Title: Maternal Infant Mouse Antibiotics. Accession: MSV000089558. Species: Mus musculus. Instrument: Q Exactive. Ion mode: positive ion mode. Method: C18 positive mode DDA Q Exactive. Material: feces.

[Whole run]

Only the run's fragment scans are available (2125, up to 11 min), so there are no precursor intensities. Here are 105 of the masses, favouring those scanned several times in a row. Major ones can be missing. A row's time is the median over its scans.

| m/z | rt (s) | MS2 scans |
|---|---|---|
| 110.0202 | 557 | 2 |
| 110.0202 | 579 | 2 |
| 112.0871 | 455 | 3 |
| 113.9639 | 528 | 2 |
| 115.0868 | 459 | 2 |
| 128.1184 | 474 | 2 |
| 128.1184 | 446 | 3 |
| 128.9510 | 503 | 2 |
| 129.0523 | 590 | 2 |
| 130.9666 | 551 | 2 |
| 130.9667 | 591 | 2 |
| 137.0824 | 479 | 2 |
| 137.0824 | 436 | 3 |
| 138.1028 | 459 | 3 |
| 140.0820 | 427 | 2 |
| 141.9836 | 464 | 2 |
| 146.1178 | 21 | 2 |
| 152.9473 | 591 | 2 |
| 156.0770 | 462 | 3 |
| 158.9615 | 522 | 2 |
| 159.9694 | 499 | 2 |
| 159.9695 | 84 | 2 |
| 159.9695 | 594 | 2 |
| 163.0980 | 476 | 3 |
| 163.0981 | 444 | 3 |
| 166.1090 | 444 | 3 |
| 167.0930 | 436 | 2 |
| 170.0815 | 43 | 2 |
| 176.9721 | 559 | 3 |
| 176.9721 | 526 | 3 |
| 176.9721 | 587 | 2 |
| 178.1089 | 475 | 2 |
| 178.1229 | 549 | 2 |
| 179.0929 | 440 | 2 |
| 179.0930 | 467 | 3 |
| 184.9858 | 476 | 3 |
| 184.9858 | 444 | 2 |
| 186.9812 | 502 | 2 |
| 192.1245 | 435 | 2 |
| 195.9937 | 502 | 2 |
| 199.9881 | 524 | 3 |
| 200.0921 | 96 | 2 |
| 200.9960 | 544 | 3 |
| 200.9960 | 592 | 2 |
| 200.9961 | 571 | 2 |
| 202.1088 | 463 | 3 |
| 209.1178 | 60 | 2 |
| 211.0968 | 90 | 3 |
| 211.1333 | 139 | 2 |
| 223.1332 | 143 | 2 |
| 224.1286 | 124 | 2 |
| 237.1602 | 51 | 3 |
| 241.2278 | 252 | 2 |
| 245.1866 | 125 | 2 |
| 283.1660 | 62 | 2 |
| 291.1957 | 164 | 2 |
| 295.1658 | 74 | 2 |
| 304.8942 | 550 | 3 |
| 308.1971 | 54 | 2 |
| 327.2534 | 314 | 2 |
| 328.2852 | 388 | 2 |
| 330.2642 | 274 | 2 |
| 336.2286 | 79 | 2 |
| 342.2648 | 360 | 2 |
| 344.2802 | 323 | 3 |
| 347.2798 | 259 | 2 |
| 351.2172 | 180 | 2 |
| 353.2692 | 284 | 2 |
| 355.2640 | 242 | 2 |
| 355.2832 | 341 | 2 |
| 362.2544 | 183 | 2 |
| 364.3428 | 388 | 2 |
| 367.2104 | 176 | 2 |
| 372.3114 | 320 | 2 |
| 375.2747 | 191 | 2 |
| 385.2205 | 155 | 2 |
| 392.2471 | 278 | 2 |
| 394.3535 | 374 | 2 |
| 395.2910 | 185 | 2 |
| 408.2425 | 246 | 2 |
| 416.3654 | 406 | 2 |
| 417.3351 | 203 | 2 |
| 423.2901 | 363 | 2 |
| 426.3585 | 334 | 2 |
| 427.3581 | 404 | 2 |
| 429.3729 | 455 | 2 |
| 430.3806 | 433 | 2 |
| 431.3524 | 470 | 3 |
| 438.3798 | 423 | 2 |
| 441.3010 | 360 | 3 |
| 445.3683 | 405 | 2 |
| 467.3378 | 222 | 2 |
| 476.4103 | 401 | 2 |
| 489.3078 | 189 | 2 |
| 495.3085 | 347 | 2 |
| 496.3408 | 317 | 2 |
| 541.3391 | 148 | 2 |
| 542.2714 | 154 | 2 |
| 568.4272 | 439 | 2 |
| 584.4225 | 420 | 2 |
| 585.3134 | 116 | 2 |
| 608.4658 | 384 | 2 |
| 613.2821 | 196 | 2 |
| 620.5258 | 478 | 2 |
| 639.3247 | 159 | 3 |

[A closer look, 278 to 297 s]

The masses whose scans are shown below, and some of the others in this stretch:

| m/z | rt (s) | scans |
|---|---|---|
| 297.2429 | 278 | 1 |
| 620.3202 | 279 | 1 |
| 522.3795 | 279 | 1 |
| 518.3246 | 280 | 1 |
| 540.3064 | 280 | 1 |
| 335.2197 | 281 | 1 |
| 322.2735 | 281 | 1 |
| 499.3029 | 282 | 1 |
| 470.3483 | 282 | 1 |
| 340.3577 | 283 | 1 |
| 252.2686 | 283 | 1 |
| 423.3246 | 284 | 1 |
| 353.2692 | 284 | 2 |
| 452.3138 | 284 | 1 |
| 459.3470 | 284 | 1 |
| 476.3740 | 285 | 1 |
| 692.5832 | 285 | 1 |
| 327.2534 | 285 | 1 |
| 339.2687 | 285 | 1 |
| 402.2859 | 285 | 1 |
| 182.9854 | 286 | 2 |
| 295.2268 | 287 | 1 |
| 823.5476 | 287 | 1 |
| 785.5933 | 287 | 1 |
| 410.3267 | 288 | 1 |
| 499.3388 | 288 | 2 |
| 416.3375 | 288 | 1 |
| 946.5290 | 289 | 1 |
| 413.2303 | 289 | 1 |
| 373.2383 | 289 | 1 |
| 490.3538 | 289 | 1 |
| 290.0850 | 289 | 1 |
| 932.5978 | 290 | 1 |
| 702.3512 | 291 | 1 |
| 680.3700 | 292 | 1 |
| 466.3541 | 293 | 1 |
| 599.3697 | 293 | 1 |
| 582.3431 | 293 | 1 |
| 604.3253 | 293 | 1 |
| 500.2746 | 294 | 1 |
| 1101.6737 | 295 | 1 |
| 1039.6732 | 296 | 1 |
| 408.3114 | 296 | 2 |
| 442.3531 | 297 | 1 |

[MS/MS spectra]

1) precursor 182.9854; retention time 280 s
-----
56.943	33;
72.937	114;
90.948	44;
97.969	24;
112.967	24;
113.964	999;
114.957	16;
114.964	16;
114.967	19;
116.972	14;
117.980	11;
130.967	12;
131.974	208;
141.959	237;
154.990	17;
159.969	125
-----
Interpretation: Likely inorganic or metal-containing ion.

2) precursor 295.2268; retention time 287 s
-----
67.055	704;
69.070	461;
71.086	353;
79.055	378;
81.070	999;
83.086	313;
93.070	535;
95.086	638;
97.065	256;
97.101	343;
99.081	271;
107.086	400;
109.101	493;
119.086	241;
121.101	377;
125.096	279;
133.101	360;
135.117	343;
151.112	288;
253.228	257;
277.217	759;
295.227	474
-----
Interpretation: Composition C18H31O3+; not identified further.

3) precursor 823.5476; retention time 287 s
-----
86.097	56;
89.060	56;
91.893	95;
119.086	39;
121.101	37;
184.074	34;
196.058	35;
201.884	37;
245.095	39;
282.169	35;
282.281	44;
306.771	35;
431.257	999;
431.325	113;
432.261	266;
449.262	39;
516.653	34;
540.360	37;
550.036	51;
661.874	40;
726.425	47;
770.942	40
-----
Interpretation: Small ions: 89.060 C4H9O2+, 86.097 C5H12N+.

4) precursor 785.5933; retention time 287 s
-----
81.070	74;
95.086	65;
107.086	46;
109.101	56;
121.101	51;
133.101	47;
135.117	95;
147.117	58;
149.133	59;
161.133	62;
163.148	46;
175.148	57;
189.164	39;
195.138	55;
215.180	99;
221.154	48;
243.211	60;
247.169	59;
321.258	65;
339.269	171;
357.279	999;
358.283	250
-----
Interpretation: Composition C48H81O8+; not identified further. Likely class: Steroids and steroid derivatives.

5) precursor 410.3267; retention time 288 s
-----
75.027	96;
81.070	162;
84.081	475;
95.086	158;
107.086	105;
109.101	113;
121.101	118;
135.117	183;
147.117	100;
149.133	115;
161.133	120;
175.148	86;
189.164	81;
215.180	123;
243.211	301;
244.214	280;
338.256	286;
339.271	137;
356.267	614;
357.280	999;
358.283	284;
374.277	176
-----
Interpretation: Composition C24H44NO4+; not identified further. Likely class: Steroids and steroid derivatives.

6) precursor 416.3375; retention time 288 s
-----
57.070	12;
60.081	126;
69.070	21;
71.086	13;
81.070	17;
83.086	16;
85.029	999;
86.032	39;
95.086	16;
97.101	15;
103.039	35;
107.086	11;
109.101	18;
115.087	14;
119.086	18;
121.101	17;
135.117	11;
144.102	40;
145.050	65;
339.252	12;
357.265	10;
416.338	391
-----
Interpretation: Level 3: CAR 16:0;O | C23H45NO5 | [M+H]+. Only the carbons, unsaturation and extra oxygens of the chain are known.

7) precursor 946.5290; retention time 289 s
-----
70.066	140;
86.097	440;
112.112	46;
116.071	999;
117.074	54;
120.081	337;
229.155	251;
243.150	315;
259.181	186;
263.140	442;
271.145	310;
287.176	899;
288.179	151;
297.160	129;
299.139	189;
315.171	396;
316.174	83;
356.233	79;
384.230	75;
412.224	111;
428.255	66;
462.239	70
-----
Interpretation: Small ions: 120.081 C8H10N+, 116.071 C5H10NO2+, 86.097 C5H12N+, 70.066 C4H8N+.

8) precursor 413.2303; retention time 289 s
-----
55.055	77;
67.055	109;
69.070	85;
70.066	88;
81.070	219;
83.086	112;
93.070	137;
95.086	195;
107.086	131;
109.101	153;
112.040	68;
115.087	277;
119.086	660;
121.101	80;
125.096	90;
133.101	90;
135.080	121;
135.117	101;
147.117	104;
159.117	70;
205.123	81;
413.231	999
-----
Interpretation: Ranked ion formulas (unconfirmed): C21H29N6O3+ 0.46. Small ions: 119.086 C9H11+, 115.087 C5H11N2O+, 109.101 C8H13+, 95.086 C7H11+, 81.070 C6H9+.

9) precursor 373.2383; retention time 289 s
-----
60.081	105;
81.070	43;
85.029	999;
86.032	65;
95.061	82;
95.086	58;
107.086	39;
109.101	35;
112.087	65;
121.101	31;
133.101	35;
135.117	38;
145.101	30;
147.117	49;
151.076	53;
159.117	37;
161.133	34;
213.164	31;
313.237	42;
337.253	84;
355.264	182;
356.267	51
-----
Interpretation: Small ions: 112.087 C5H10N3+, 95.086 C7H11+, 95.061 C5H7N2+, 85.029 C4H5O2+, 60.081 C3H10N+.

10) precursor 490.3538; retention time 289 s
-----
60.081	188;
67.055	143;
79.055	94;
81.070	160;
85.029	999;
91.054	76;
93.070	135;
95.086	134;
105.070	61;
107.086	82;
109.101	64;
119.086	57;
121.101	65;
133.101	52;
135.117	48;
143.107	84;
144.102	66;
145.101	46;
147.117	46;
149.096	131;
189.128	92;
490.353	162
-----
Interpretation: Tentatively the lipid CAR 22:5;O (C29H47NO5, [M+H]+).

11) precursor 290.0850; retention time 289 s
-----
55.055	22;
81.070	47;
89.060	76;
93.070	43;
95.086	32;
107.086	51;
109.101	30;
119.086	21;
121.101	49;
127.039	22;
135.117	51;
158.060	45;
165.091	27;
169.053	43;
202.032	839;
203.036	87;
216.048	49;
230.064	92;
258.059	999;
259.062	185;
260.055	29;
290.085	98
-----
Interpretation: C15H16NO3S+; most likely C15H15NO3S as [M+H]+. No structure assigned.

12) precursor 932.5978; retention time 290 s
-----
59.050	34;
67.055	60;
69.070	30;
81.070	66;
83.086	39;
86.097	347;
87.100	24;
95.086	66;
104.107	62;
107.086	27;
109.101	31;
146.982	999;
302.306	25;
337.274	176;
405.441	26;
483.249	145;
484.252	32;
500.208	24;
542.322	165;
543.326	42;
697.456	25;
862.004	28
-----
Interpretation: Small ions: 104.107 C5H14NO+, 95.086 C7H11+, 86.097 C5H12N+, 81.070 C6H9+, 67.055 C5H7+.

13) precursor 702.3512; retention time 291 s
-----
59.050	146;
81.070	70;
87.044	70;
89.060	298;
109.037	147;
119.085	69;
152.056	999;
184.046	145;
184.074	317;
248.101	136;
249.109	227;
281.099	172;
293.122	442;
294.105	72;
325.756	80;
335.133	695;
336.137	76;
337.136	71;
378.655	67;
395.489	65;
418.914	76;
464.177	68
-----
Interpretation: Ranked ion formulas (unconfirmed): C41H47F3N3O4+ 0.84. The first would be C41H46F3N3O4 as [M+H]+. Small ions: 119.085 C9H11+, 89.060 C4H9O2+, 87.044 C4H7O2+, 81.070 C6H9+, 59.050 C3H7O+.

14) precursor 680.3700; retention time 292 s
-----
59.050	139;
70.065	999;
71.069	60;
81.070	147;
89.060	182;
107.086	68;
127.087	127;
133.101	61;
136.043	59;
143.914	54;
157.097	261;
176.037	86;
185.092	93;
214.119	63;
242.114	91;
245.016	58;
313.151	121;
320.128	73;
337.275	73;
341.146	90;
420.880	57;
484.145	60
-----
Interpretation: C33H54N5O8S+; most likely C33H53N5O8S as [M+H]+. No structure assigned. This ion alone may not settle the call.

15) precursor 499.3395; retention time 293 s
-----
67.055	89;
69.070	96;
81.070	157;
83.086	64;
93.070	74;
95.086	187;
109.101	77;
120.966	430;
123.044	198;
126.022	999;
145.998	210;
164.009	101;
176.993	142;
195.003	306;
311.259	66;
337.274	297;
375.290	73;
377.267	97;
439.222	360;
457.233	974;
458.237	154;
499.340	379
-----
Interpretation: Best ion formula, uncertain: C29H48NaO5+. The call may need more than this one scan. Some main peaks are unassigned, so the spectrum may be mixed.

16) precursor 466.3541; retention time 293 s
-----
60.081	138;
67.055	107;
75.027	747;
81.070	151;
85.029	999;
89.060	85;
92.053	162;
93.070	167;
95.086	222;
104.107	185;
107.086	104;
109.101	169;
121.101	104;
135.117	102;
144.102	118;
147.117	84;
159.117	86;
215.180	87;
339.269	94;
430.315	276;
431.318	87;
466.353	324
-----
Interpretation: acylcarnitine; CAR 20:3;O; C27H47NO5; [M+H]+.

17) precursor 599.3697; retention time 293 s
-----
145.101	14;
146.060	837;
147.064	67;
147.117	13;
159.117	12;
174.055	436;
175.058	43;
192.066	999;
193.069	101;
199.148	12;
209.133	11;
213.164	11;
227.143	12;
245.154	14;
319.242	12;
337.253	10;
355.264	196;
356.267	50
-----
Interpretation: C34H51N2O7+; most likely C34H47NO7 as [M+NH4]+. No structure assigned. Likely class: Steroids and steroid derivatives.
Structure candidates for C34H47NO7 [M+NH4]+, most likely first: 15% CC(CCC(=O)O)C1CCC2C3C(O)CC4CC(OC(=O)CC5C(=O)Nc6ccccc65)CCC4(C)C3CC(O)C12C (in silico); 85% not listed

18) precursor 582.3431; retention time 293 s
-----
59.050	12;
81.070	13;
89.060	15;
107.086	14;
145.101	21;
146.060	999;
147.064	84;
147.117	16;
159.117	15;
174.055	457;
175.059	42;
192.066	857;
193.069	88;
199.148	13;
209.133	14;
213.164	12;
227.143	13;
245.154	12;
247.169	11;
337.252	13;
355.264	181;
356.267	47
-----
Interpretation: Appears at about the same time as scan 17, and together they fit one molecule, C34H47NO7, as [M+NH4]+ there and [M+H]+ here. That would make the ion C34H48NO7+.
Structure candidates for C34H47NO7 [M+H]+, most likely first: 17% CC(CCC(=O)O)C1CCC2C3C(O)CC4CC(OC(=O)CC5C(=O)Nc6ccccc65)CCC4(C)C3CC(O)C12C (in silico); 83% not listed

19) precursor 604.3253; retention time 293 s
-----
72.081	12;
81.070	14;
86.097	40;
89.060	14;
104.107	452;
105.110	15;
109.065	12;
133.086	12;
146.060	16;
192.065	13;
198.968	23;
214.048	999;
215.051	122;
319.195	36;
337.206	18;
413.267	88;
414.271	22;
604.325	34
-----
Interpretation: Comes out with scan 17, and the two masses fit one molecule, C34H47NO7, as [M+NH4]+ there and [M+Na]+ here. That would make the ion C34H47NNaO7+.
Structure candidates for C34H47NO7 [M+Na]+, most likely first: 17% CC(CCC(=O)O)C1CCC2C3C(O)CC4CC(OC(=O)CC5C(=O)Nc6ccccc65)CCC4(C)C3CC(O)C12C (in silico); 83% not listed

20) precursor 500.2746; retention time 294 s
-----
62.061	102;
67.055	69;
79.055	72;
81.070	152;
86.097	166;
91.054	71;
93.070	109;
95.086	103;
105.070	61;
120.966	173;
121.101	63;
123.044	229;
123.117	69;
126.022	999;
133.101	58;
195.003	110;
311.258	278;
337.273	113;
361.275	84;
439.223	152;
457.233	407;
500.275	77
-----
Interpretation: Best ion formula, uncertain: C23H44NNaO7P+.

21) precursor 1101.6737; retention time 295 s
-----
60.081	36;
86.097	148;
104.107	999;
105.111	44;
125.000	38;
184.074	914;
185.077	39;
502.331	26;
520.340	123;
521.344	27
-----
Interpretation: Small ions: 104.107 C5H14NO+, 86.097 C5H12N+.

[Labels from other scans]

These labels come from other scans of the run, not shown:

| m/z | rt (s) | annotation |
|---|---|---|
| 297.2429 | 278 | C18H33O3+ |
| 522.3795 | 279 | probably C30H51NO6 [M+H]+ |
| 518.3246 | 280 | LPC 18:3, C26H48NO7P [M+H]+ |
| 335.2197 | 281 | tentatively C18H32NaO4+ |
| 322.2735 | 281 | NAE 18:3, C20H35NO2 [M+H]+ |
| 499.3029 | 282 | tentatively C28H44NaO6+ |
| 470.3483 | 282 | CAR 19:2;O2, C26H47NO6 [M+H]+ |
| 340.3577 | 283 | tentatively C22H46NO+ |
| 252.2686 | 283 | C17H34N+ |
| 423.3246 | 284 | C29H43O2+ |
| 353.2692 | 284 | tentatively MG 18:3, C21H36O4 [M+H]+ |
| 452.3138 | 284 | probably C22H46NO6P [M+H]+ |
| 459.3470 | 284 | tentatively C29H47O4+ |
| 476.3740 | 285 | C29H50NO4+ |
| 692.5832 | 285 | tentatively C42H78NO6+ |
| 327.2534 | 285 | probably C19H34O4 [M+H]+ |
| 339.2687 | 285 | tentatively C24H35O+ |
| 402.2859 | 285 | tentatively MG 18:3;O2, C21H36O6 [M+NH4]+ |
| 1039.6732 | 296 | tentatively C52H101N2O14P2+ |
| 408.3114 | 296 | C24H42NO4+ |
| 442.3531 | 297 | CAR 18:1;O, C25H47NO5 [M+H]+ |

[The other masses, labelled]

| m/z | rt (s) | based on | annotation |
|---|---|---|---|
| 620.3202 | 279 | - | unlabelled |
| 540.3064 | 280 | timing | probably [M+Na]+ of the molecule that gives 518.3246 (LPC 18:3) |
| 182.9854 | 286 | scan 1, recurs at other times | probably an inorganic or metal-containing ion (perhaps background, or a peak's tail) |
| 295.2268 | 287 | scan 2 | C18H31O3+ |
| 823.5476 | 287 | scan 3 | unlabelled |
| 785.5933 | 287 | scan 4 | C48H81O8+ |
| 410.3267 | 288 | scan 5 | C24H44NO4+ |
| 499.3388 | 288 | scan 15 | tentatively C29H48NaO5+ (the spectrum may be mixed) |
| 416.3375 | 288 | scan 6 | CAR 16:0;O, C23H45NO5 [M+H]+ |
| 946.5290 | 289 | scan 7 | unlabelled |
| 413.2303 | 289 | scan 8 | unlabelled |
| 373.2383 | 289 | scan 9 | unlabelled |
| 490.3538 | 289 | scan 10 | tentatively CAR 22:5;O, C29H47NO5 [M+H]+ |
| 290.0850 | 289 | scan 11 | probably C15H15NO3S [M+H]+ |
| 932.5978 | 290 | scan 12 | unlabelled |
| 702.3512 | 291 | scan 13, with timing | probably [M+Na]+ of the molecule that gives 680.3700 (C33H53N5O8S) |
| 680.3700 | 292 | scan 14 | probably C33H53N5O8S [M+H]+ |
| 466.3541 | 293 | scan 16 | CAR 20:3;O, C27H47NO5 [M+H]+ |
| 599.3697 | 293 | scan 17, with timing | probably [M+NH4]+ of the molecule that gives 582.3431 (C34H47NO7) |
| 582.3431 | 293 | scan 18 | probably C34H47NO7 [M+H]+ |
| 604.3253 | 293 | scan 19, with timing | probably [M+Na]+ of the molecule that gives 582.3431 (C34H47NO7) |
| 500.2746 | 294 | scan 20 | tentatively C23H44NNaO7P+ |
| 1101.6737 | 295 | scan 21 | unlabelled |

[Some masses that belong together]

- At 280 s, 2 masses probably come from one molecule, LPC 18:3 (C26H48NO7P): 518.3246 [M+H]+ and 540.3064 [M+Na]+.
- At 292 s, 2 masses probably come from one molecule, C33H53N5O8S: 680.3700 [M+H]+ and 702.3512 [M+Na]+.
- At 293 s, 3 masses probably come from one molecule, C34H47NO7: 582.3431 [M+H]+, 604.3253 [M+Na]+ and 599.3697 [M+NH4]+.